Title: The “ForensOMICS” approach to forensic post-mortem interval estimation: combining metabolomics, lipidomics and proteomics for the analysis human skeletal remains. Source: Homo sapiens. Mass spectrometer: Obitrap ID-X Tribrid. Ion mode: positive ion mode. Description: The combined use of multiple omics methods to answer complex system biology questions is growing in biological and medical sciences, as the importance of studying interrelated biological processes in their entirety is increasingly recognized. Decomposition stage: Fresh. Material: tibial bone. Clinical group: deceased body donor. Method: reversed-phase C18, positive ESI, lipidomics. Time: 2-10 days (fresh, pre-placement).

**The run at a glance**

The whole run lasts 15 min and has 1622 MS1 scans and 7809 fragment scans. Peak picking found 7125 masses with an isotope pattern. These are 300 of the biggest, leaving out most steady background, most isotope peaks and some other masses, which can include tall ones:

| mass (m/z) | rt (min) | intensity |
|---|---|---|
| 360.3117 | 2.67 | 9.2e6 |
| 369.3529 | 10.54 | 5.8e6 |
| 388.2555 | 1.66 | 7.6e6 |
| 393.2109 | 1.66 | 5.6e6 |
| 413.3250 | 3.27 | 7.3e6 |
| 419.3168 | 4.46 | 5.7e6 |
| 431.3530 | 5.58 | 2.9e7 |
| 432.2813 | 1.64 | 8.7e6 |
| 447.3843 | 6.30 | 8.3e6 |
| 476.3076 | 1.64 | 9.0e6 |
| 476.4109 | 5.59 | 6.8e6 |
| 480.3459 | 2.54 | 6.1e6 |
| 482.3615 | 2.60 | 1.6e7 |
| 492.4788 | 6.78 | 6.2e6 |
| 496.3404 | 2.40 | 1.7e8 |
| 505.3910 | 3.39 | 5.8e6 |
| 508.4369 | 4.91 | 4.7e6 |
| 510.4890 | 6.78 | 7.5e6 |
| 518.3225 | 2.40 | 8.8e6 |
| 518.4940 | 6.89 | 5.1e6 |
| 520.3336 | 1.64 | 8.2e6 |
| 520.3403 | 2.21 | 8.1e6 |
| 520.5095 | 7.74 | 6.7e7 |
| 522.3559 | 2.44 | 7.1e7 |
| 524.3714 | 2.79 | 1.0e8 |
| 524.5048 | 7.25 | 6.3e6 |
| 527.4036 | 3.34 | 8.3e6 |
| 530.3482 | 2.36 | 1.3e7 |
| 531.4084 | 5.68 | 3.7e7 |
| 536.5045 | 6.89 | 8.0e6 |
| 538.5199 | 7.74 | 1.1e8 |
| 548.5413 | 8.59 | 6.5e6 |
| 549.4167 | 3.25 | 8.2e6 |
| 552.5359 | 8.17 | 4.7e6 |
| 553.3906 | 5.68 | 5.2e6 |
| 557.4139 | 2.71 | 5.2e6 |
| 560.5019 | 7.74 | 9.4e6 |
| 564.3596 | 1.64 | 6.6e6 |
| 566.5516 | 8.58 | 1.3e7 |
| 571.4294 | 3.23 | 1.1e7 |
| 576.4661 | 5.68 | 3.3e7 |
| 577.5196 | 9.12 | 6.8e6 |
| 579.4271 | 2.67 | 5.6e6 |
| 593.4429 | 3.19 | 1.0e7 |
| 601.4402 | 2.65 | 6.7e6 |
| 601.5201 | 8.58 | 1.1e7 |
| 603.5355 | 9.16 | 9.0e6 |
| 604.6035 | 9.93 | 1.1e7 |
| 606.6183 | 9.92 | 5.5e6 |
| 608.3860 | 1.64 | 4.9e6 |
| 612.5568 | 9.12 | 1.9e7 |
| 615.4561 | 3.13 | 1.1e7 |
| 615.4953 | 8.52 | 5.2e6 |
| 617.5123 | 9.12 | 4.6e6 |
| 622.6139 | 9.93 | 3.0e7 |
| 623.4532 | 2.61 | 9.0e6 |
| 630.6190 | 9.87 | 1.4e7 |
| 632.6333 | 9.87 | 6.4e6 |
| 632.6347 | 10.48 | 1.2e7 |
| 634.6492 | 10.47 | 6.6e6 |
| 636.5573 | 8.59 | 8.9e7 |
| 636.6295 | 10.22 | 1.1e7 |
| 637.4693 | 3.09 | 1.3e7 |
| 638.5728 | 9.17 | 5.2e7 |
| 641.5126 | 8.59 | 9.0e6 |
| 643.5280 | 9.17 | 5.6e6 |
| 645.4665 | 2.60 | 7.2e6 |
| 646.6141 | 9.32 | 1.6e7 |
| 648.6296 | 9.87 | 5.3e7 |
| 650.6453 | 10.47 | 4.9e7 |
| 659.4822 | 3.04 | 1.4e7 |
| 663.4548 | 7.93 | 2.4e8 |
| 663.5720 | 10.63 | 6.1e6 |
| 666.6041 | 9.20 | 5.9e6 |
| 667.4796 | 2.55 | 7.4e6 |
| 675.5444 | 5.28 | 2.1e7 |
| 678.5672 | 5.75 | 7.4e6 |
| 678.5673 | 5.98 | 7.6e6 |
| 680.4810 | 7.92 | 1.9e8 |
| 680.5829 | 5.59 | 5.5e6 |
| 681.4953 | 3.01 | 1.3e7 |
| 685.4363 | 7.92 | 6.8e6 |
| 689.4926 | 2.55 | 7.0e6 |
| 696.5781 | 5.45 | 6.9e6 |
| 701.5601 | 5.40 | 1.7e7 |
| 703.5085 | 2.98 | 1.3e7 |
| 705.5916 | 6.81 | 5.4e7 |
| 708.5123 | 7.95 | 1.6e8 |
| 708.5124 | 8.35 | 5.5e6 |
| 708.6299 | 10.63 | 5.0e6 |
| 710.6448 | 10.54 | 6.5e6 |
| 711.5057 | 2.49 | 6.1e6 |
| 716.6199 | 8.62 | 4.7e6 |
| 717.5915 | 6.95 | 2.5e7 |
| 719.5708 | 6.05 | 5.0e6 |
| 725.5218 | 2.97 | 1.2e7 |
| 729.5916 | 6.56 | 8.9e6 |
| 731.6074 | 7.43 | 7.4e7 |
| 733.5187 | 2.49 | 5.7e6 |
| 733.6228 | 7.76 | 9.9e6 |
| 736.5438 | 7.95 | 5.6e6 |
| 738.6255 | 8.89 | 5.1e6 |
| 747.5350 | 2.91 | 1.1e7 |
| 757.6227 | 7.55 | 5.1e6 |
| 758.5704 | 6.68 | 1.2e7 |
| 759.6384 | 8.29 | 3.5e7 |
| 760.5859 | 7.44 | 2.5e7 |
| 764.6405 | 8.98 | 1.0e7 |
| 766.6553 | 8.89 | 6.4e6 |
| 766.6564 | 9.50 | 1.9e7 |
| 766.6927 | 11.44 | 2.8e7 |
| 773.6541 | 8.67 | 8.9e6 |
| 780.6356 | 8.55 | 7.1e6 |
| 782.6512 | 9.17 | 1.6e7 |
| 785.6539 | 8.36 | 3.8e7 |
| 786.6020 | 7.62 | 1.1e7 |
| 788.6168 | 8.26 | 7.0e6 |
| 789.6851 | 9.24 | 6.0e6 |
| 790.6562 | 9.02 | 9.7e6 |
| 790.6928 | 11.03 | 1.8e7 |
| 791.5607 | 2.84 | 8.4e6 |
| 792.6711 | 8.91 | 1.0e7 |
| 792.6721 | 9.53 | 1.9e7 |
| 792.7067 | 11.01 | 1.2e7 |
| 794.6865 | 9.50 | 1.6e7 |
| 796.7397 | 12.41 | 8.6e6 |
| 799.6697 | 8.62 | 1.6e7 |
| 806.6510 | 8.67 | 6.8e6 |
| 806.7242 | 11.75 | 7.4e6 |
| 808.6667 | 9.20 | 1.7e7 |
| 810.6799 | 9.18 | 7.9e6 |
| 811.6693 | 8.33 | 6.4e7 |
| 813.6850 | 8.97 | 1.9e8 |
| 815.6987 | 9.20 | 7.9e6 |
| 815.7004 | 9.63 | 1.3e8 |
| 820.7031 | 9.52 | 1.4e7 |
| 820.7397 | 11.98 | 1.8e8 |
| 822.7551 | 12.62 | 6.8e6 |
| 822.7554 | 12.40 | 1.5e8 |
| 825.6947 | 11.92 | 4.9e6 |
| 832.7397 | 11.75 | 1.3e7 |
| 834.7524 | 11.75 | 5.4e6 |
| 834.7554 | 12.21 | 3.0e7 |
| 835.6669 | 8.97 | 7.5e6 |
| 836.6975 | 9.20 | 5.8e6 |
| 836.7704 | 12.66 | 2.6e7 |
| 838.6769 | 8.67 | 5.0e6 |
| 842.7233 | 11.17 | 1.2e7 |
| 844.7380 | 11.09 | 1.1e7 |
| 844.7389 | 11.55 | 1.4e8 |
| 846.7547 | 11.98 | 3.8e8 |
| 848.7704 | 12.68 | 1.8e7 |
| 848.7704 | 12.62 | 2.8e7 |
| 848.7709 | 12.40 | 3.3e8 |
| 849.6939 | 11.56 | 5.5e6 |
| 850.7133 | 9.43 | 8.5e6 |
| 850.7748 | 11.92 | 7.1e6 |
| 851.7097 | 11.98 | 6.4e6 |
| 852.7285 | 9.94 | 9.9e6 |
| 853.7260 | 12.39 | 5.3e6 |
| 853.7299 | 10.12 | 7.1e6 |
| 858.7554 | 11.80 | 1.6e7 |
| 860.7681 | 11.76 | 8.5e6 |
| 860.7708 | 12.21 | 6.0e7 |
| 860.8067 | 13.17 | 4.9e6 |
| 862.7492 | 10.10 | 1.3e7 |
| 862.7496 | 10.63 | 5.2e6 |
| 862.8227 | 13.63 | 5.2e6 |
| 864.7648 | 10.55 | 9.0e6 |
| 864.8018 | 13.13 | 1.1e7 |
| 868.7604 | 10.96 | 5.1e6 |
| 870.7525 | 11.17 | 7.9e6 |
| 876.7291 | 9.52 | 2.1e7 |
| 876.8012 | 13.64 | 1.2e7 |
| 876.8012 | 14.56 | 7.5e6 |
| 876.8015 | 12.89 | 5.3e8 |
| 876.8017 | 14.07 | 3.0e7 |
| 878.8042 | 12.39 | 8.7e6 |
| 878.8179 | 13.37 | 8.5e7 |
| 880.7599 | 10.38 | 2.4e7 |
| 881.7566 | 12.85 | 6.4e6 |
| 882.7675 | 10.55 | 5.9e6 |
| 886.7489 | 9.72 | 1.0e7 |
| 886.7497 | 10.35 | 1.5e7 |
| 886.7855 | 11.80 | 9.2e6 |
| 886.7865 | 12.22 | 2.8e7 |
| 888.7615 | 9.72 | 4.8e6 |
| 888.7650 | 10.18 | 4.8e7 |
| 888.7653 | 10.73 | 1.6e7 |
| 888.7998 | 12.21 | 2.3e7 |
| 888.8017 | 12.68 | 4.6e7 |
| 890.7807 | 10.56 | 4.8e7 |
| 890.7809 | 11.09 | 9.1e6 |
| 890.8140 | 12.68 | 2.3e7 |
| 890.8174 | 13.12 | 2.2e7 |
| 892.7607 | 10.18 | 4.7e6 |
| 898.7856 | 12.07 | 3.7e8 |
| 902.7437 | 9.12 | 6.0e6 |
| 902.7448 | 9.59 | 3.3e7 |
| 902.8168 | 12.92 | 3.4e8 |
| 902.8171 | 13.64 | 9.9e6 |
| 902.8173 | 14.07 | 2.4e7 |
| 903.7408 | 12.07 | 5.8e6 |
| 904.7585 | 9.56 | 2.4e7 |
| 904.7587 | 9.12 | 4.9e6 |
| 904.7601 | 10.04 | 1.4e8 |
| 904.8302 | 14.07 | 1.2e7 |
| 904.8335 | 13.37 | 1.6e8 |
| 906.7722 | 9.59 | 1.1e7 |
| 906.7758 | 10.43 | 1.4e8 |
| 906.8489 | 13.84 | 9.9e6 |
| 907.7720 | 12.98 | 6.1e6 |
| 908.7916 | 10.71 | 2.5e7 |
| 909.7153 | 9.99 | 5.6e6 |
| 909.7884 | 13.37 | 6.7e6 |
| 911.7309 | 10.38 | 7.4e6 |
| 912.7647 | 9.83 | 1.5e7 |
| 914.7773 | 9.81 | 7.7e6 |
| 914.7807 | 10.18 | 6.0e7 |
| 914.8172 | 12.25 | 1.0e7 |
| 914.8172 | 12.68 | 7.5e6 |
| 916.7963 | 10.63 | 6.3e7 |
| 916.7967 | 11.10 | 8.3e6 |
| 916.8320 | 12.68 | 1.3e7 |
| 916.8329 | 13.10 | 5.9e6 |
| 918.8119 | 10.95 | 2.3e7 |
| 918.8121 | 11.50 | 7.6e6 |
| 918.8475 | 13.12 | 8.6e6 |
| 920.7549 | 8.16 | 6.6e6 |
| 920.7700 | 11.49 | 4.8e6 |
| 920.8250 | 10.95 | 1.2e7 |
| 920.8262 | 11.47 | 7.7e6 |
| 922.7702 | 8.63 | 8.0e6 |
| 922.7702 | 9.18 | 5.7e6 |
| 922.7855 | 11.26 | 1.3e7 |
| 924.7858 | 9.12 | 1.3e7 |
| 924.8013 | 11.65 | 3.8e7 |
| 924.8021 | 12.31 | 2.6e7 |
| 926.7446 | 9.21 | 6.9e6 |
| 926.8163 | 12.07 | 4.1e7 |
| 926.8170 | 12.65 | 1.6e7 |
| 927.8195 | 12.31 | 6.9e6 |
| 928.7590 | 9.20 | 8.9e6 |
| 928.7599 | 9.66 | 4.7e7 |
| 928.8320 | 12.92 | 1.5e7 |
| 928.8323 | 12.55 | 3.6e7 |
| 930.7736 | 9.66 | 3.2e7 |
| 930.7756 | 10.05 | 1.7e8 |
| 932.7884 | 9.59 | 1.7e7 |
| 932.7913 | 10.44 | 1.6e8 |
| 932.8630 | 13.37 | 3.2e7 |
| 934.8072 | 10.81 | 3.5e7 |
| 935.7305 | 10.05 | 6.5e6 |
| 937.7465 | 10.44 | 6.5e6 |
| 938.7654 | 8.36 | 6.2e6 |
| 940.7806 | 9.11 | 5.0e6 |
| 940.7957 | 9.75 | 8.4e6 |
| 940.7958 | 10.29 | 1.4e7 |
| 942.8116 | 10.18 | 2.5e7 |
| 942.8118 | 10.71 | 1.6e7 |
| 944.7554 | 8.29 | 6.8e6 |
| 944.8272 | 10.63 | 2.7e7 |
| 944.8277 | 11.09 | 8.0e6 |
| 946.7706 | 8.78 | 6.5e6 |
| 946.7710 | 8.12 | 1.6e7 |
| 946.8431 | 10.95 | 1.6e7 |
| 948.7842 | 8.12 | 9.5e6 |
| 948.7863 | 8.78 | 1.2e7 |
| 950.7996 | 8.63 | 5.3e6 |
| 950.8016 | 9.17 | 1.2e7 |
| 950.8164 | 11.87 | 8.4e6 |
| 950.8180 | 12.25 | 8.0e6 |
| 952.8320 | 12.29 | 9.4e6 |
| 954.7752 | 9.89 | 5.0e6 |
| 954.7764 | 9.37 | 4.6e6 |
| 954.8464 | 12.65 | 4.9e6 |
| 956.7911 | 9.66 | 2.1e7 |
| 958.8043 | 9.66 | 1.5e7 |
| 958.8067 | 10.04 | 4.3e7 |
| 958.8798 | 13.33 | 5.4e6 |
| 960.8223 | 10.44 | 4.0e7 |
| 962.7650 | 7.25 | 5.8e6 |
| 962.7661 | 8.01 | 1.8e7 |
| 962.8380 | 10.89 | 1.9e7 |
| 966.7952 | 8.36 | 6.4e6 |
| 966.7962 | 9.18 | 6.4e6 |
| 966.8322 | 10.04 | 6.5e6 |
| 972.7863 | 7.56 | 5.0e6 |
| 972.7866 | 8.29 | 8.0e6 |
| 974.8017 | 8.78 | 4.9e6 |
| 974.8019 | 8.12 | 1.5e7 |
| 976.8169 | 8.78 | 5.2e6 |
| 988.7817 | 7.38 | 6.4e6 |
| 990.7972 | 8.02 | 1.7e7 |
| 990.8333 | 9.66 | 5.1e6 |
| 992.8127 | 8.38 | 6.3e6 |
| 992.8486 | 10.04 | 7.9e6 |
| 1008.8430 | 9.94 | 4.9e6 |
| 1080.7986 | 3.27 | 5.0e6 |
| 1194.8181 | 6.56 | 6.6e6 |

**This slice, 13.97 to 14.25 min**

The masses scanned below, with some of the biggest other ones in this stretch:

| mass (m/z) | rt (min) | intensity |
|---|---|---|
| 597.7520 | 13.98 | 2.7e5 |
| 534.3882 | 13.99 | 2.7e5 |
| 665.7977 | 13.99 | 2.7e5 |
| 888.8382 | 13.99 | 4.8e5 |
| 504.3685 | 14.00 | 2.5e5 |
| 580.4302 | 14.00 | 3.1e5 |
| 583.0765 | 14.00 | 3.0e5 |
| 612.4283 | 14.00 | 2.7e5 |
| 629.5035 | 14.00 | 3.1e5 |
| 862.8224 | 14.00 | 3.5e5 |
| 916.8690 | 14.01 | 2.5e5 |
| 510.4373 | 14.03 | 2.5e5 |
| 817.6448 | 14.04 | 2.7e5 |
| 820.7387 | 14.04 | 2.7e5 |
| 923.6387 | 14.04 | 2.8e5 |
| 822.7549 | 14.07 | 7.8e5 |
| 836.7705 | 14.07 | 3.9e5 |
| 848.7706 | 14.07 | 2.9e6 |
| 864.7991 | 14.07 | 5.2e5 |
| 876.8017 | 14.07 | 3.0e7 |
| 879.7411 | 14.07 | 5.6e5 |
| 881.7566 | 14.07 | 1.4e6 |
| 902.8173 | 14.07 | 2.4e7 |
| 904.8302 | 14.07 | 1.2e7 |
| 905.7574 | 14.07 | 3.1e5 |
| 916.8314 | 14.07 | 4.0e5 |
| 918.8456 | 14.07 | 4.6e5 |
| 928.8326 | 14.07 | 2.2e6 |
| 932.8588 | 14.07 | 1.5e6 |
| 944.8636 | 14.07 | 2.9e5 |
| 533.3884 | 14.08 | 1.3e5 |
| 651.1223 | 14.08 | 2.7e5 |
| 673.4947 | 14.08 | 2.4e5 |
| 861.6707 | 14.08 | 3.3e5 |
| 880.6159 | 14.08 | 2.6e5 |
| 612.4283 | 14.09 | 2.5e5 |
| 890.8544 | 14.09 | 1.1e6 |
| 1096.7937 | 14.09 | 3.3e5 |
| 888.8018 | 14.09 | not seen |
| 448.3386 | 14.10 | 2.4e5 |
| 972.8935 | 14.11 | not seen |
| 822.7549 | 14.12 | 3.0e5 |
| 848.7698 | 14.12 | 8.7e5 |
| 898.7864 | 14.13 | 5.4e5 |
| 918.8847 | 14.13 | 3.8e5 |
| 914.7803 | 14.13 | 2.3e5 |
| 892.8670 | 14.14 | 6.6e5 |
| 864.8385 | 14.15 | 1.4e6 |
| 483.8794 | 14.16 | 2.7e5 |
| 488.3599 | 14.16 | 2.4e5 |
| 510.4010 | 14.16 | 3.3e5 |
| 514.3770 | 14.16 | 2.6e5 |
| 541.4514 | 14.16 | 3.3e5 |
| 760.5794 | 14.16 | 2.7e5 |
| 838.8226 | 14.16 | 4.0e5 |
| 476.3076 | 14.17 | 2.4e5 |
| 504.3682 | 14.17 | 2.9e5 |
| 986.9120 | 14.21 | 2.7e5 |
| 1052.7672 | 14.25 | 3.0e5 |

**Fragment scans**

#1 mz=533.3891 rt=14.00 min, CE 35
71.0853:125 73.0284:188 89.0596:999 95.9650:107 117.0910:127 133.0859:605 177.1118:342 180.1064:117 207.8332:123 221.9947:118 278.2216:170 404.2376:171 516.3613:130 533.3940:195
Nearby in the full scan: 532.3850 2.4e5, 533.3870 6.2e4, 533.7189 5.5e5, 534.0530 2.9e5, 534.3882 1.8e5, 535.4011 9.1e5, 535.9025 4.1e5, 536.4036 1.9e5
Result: Fragments with one fitting formula: 133.0859 C6H13O3+, 117.0910 C6H13O2+, 89.0596 C4H9O2+, 73.0284 C3H5O2+, 71.0853 C5H11+. Often a marker: 133.0859 (polyethylene glycol unit), 89.0596 (polyethylene glycol unit); isomers are possible. The spectrum may be mixed.

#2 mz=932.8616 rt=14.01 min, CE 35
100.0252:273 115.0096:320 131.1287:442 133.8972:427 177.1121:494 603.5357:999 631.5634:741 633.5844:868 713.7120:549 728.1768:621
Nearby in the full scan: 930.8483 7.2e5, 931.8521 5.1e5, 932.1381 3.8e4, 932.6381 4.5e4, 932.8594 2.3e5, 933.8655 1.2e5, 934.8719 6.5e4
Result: triacylglycerol; TG 56:2; C59H110O6; [M+NH4]+.
Fragment ions:
  603.5357: C39H71O4+
  631.5634: C41H75O4+

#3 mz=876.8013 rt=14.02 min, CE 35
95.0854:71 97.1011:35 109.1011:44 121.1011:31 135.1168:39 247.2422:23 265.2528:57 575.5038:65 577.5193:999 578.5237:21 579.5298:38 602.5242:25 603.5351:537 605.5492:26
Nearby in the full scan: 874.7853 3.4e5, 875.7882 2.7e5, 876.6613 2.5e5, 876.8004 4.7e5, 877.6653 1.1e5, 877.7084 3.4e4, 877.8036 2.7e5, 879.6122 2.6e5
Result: Level 3: TG 52:2 | C55H102O6 | [M+NH4]+. Only the total of carbons and double bonds is known.
Fragment ions:
  95.0854: C7H11+
  109.1011: C8H13+
  265.2528: C18H33O+
  575.5038: C37H67O4+
  577.5193: C37H69O4+
  603.5351: C39H71O4+

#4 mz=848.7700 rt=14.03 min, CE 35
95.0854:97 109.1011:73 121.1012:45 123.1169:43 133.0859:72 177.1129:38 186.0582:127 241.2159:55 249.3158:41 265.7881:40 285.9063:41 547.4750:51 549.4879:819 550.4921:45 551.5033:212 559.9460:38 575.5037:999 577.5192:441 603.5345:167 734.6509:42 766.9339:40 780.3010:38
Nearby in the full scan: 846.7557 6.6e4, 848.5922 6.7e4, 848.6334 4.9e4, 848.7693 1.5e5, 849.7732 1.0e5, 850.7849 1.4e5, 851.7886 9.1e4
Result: triacylglycerol; TG 50:2; C53H98O6; [M+NH4]+.
Fragment ions:
  95.0854: C7H11+
  109.1011: C8H13+
  121.1012: C9H13+
  123.1169: C9H15+
  241.2159: C15H29O2+
  549.4879: C35H65O4+
  551.5033: C35H67O4+
  575.5037: C37H67O4+
  577.5192: C37H69O4+
  603.5345: C39H71O4+

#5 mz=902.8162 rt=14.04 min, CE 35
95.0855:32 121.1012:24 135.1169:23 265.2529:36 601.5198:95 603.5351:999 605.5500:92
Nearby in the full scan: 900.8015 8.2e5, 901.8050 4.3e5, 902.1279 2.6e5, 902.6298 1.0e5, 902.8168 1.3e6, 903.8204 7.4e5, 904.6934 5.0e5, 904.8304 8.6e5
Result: Lipid: TG 54:3 (C57H104O6, [M+NH4]+).
Fragment ions:
  601.5198: C39H69O4+
  603.5351: C39H71O4+
  605.5500: C39H73O4+

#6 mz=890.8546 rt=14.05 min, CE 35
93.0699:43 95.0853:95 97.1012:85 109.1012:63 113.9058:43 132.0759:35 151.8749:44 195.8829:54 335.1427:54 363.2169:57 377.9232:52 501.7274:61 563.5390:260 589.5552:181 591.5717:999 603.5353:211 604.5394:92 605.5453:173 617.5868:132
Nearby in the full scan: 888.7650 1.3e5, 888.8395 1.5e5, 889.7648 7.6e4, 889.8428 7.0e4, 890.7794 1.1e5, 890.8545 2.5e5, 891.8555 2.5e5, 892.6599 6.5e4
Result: C57H112NO5+; most likely C57H108O5 as [M+NH4]+. No structure assigned. Class: Glycerolipids.
Fragment ions:
  93.0699: C7H9+
  95.0853: C7H11+
  97.1012: C7H13+
  109.1012: C8H13+
  563.5390: C37H71O3+
  589.5552: C39H73O3+
  591.5717: C39H75O3+
  617.5868: C41H77O3+

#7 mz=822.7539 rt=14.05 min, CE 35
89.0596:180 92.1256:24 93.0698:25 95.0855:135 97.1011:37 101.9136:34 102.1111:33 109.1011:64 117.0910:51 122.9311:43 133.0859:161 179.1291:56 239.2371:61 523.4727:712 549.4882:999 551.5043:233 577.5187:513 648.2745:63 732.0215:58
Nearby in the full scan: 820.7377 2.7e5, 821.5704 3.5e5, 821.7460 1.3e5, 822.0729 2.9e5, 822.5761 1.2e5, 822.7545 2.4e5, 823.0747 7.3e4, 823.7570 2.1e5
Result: triacylglycerol; TG 48:1; C51H96O6; [M+NH4]+. Sum composition; the individual chains are not resolved.
Fragment ions:
  95.0855: C7H11+
  109.1011: C8H13+
  117.0910: C6H13O2+
  239.2371: C16H31O+
  523.4727: C33H63O4+
  549.4882: C35H65O4+
  551.5043: C35H67O4+
  577.5187: C37H69O4+

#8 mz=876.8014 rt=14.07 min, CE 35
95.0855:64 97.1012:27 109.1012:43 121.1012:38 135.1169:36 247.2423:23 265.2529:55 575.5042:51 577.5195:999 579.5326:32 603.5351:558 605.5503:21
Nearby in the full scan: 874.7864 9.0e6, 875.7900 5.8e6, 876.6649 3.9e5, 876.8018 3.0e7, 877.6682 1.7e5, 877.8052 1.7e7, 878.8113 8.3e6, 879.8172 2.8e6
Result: Lipid: TG 52:2 (C55H102O6, [M+NH4]+).
Fragment ions:
  95.0855: C7H11+
  109.1012: C8H13+
  265.2529: C18H33O+
  575.5042: C37H67O4+
  577.5195: C37H69O4+
  603.5351: C39H71O4+

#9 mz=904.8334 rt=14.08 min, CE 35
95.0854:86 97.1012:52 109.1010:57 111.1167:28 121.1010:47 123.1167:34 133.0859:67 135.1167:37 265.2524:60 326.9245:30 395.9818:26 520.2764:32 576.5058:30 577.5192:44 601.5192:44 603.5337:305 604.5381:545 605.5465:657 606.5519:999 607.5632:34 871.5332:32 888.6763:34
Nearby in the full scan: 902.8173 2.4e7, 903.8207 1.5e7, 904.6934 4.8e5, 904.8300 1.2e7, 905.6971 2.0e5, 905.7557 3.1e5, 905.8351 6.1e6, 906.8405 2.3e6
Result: Lipid: TG 54:2 (C57H106O6, [M+NH4]+).
Fragment ions:
  95.0854: C7H11+
  97.1012: C7H13+
  109.1010: C8H13+
  121.1010: C9H13+
  265.2524: C18H33O+
  577.5192: C37H69O4+
  603.5337: C39H71O4+

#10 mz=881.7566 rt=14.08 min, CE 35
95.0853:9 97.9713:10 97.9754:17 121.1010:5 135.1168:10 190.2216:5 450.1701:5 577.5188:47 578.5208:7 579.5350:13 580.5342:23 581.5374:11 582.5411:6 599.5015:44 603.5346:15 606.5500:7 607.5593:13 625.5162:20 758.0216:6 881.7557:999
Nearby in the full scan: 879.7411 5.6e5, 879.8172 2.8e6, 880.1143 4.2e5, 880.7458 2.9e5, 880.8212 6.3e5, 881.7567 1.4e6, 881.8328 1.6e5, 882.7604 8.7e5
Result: C55H102NaO6+; most likely C55H102O6 as [M+Na]+. No structure assigned. Class: Glycerolipids.
Fragment ions:
  95.0853: C7H11+
  121.1010: C9H13+
  135.1168: C10H15+
  577.5188: C37H69O4+
  579.5350: C37H71O4+
  603.5346: C39H71O4+
  625.5162: C39H70NaO4+
  881.7557: precursor

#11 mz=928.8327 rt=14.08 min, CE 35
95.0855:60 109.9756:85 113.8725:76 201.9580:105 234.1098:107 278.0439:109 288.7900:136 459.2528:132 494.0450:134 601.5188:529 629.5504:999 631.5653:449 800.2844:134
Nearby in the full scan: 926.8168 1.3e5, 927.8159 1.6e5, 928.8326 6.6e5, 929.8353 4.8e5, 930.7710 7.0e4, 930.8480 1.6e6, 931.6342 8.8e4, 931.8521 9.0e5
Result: triacylglycerol; TG 56:4; C59H106O6; [M+NH4]+.
Fragment ions:
  95.0855: C7H11+
  601.5188: C39H69O4+
  629.5504: C41H73O4+
  631.5653: C41H75O4+

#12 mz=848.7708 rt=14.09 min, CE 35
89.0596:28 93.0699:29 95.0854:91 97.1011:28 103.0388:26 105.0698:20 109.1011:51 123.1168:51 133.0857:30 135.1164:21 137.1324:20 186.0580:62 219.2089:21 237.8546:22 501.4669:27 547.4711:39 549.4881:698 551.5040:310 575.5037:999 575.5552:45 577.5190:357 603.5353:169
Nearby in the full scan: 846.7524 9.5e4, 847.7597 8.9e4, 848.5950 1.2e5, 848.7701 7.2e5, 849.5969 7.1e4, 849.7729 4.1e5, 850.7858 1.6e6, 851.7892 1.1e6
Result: Lipid: TG 50:2 (C53H98O6, [M+NH4]+). Sum composition; the individual chains are not resolved.
Fragment ions:
  95.0854: C7H11+
  109.1011: C8H13+
  123.1168: C9H15+
  549.4881: C35H65O4+
  551.5040: C35H67O4+
  575.5037: C37H67O4+
  577.5190: C37H69O4+
  603.5353: C39H71O4+

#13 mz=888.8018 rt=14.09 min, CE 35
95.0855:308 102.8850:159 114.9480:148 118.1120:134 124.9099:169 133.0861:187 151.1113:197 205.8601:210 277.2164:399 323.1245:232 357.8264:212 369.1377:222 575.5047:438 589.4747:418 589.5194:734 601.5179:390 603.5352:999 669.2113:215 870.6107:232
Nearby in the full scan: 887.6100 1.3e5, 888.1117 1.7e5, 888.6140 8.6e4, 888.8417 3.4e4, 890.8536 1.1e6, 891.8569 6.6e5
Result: Lipid: TG 53:3 (C56H102O6, [M+NH4]+).
Fragment ions:
  95.0855: C7H11+
  151.1113: C10H15O+
  277.2164: C18H29O2+
  575.5047: C37H67O4+
  589.5194: C38H69O4+
  601.5179: C39H69O4+
  603.5352: C39H71O4+

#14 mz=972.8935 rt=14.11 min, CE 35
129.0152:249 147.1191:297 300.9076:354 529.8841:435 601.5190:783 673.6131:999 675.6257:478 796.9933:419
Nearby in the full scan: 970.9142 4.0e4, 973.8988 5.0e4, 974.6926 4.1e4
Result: triacylglycerol; TG 59:3; C62H114O6; [M+NH4]+. Sum composition; the individual chains are not resolved.
Fragment ions:
  601.5190: C39H69O4+
  673.6131: C44H81O4+
  675.6257: C44H83O4+

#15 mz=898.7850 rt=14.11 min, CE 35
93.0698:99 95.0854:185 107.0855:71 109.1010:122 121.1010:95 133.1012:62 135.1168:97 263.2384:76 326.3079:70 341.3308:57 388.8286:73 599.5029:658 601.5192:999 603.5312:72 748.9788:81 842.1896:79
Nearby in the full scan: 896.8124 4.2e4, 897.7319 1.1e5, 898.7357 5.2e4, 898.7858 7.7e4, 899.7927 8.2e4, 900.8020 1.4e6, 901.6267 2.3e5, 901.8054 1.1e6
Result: C57H104NO6+; most likely C57H100O6 as [M+NH4]+. No structure assigned. Class: Glycerolipids.
Fragment ions:
  93.0698: C7H9+
  95.0854: C7H11+
  107.0855: C8H11+
  109.1010: C8H13+
  121.1010: C9H13+
  133.1012: C10H13+
  135.1168: C10H15+
  599.5029: C39H67O4+
  601.5192: C39H69O4+

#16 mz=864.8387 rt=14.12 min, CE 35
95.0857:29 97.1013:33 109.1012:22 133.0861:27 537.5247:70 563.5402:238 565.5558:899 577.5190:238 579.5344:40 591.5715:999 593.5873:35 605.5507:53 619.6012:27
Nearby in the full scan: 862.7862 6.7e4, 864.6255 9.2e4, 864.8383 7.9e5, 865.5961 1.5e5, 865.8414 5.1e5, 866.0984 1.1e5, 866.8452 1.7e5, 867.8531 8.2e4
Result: Tentative composition C55H110NO5+.
Fragment ions:
  537.5247: C35H69O3+
  563.5402: C37H71O3+
  565.5558: C37H73O3+
  579.5344: C37H71O4+
  591.5715: C39H75O3+

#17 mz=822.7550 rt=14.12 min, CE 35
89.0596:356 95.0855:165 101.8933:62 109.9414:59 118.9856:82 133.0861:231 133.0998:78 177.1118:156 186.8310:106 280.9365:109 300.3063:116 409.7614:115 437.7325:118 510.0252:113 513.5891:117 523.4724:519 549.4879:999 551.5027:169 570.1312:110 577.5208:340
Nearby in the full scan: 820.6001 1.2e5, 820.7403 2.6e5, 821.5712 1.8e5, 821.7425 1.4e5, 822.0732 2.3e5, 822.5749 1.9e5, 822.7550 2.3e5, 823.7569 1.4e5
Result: Lipid: TG 48:1 (C51H96O6, [M+NH4]+). Sum composition; the individual chains are not resolved.
Fragment ions:
  95.0855: C7H11+
  523.4724: C33H63O4+
  549.4879: C35H65O4+
  551.5027: C35H67O4+
  577.5208: C37H69O4+

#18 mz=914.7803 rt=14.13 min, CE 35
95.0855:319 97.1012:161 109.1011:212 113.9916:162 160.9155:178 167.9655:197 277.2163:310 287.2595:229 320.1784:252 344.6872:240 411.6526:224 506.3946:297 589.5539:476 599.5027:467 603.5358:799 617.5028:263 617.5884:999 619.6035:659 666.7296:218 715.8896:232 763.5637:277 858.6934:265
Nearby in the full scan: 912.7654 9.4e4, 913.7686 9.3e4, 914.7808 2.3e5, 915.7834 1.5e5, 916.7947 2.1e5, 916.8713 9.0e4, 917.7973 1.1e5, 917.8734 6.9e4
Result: The ion is C57H104NO7+. This scan alone may not settle the call.
Fragment ions:
  95.0855: C7H11+
  97.1012: C7H13+
  109.1011: C8H13+
  277.2163: C18H29O2+
  287.2595: C20H33N+•
  506.3946: C31H54O5+•
  589.5539: C39H73O3+
  599.5027: C39H67O4+
  603.5358: C39H71O4+
  617.5028: C38H67NO5+•
  619.6035: C41H79O3+

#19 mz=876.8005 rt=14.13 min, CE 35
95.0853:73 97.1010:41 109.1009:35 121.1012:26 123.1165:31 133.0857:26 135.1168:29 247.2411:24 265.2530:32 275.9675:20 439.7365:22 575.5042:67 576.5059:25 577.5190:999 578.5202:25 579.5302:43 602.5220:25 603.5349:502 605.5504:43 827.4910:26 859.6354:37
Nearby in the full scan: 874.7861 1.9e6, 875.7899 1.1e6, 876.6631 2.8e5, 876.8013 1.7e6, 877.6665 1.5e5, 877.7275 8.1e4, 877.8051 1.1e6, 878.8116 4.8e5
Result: Level 3: TG 52:2 | C55H102O6 | [M+NH4]+. Sum composition; the individual chains are not resolved.
Fragment ions:
  95.0853: C7H11+
  97.1010: C7H13+
  575.5042: C37H67O4+
  577.5190: C37H69O4+
  603.5349: C39H71O4+
  605.5504: C39H73O4+

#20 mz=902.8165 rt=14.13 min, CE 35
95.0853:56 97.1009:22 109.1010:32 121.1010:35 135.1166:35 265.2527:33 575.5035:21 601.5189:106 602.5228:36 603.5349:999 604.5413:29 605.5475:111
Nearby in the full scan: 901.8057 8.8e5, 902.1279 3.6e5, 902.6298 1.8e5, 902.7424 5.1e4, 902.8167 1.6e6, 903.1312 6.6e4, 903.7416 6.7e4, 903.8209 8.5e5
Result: Lipid: TG 54:3 (C57H104O6, [M+NH4]+).
Fragment ions:
  95.0853: C7H11+
  601.5189: C39H69O4+
  603.5349: C39H71O4+
  605.5475: C39H73O4+

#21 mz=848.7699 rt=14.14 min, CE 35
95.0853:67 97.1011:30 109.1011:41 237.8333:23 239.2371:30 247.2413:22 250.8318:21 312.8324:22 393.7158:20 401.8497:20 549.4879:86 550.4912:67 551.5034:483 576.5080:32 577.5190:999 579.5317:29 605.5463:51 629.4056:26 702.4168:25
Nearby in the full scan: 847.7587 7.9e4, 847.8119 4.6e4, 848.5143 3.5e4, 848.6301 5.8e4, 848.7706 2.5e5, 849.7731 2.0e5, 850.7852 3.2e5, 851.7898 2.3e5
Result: Tentative composition C53H102NO6+.
Fragment ions:
  95.0853: C7H11+
  109.1011: C8H13+
  549.4879: C35H65O4+
  551.5034: C35H67O4+
  577.5190: C37H69O4+

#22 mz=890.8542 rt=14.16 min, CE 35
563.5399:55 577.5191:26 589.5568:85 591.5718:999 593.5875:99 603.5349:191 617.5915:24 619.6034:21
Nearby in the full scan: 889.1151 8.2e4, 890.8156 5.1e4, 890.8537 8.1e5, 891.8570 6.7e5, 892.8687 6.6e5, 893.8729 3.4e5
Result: C57H112NO5+; most likely C57H108O5 as [M+NH4]+. No structure assigned.
Fragment ions:
  563.5399: C37H71O3+
  589.5568: C39H73O3+
  591.5718: C39H75O3+
  593.5875: C39H77O3+

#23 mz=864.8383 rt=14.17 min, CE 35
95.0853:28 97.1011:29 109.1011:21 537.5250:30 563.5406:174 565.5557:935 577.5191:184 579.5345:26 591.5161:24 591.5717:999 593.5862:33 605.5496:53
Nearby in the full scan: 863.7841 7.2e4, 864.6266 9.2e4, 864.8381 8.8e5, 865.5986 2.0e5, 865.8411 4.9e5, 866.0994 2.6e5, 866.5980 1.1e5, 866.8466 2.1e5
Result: Tentative composition C55H110NO5+.
Fragment ions:
  563.5406: C37H71O3+
  565.5557: C37H73O3+
  591.5717: C39H75O3+

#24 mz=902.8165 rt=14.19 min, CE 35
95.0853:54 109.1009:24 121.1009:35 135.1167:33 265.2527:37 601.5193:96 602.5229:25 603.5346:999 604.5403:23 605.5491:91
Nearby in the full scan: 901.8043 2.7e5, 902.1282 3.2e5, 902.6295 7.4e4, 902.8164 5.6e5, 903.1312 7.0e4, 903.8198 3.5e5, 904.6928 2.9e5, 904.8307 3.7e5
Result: Lipid: TG 54:3 (C57H104O6, [M+NH4]+). Only the total of carbons and double bonds is known.
Fragment ions:
  95.0853: C7H11+
  601.5193: C39H69O4+
  603.5346: C39H71O4+
  605.5491: C39H73O4+

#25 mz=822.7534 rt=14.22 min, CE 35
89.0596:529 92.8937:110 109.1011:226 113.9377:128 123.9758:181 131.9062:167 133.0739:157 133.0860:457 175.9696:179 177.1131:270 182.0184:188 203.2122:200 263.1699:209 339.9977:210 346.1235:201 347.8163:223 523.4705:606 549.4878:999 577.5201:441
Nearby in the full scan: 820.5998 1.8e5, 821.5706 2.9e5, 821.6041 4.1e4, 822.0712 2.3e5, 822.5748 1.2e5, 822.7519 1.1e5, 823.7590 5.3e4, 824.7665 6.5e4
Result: C51H100NO6+; most likely C51H96O6 as [M+NH4]+. No structure assigned. Class: Glycerolipids.
Fragment ions:
  109.1011: C8H13+
  523.4705: C33H63O4+
  549.4878: C35H65O4+
  577.5201: C37H69O4+

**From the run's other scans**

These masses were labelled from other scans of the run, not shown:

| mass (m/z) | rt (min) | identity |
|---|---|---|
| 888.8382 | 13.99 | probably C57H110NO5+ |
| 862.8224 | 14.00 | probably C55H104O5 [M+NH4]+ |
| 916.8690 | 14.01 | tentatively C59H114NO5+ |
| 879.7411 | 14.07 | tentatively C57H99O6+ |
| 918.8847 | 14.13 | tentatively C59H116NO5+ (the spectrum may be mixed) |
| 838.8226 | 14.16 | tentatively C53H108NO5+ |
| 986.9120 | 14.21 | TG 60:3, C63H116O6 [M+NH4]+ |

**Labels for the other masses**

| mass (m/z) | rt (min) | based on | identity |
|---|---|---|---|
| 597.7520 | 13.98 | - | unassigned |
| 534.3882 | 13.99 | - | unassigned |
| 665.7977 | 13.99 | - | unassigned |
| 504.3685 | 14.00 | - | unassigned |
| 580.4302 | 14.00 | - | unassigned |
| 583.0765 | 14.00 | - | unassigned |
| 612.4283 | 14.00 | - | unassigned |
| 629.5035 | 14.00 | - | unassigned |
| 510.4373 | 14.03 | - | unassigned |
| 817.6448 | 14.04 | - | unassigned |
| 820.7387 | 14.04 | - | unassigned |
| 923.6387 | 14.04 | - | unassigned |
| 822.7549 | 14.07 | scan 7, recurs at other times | TG 48:1, C51H96O6 [M+NH4]+ (perhaps background, or a peak's tail) |
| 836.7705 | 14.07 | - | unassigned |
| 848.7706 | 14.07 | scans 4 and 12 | TG 50:2, C53H98O6 [M+NH4]+ |
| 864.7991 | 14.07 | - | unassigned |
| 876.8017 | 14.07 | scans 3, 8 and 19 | TG 52:2, C55H102O6 [M+NH4]+ |
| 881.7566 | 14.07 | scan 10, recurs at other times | probably C55H102O6 [M+Na]+ (perhaps background, or a peak's tail) |
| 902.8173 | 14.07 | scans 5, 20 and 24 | TG 54:3, C57H104O6 [M+NH4]+ |
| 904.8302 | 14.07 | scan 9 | TG 54:2, C57H106O6 [M+NH4]+ |
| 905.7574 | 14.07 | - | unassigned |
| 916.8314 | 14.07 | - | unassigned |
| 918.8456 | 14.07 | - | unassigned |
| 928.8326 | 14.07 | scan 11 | TG 56:4, C59H106O6 [M+NH4]+ |
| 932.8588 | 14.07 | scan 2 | TG 56:2, C59H110O6 [M+NH4]+ |
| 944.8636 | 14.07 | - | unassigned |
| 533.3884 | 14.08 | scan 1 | unassigned |
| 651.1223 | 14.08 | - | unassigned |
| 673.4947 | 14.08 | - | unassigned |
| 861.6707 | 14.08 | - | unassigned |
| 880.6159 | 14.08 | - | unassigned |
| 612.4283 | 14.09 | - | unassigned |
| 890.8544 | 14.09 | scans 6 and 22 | probably C57H108O5 [M+NH4]+ |
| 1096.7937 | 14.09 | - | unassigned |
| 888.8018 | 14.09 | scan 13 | TG 53:3, C56H102O6 [M+NH4]+ (not in the survey scan, so doubtful) |
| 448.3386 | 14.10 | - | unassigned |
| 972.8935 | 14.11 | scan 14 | TG 59:3, C62H114O6 [M+NH4]+ (not in the survey scan, so doubtful) |
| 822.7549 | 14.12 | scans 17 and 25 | TG 48:1, C51H96O6 [M+NH4]+ |
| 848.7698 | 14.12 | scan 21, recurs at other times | tentatively C53H102NO6+ (perhaps background, or a peak's tail) |
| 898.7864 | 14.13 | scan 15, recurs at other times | probably C57H100O6 [M+NH4]+ (perhaps background, or a peak's tail) |
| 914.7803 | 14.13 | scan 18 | probably C57H104NO7+ |
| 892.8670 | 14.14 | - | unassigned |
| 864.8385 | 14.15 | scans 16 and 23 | tentatively C55H110NO5+ |
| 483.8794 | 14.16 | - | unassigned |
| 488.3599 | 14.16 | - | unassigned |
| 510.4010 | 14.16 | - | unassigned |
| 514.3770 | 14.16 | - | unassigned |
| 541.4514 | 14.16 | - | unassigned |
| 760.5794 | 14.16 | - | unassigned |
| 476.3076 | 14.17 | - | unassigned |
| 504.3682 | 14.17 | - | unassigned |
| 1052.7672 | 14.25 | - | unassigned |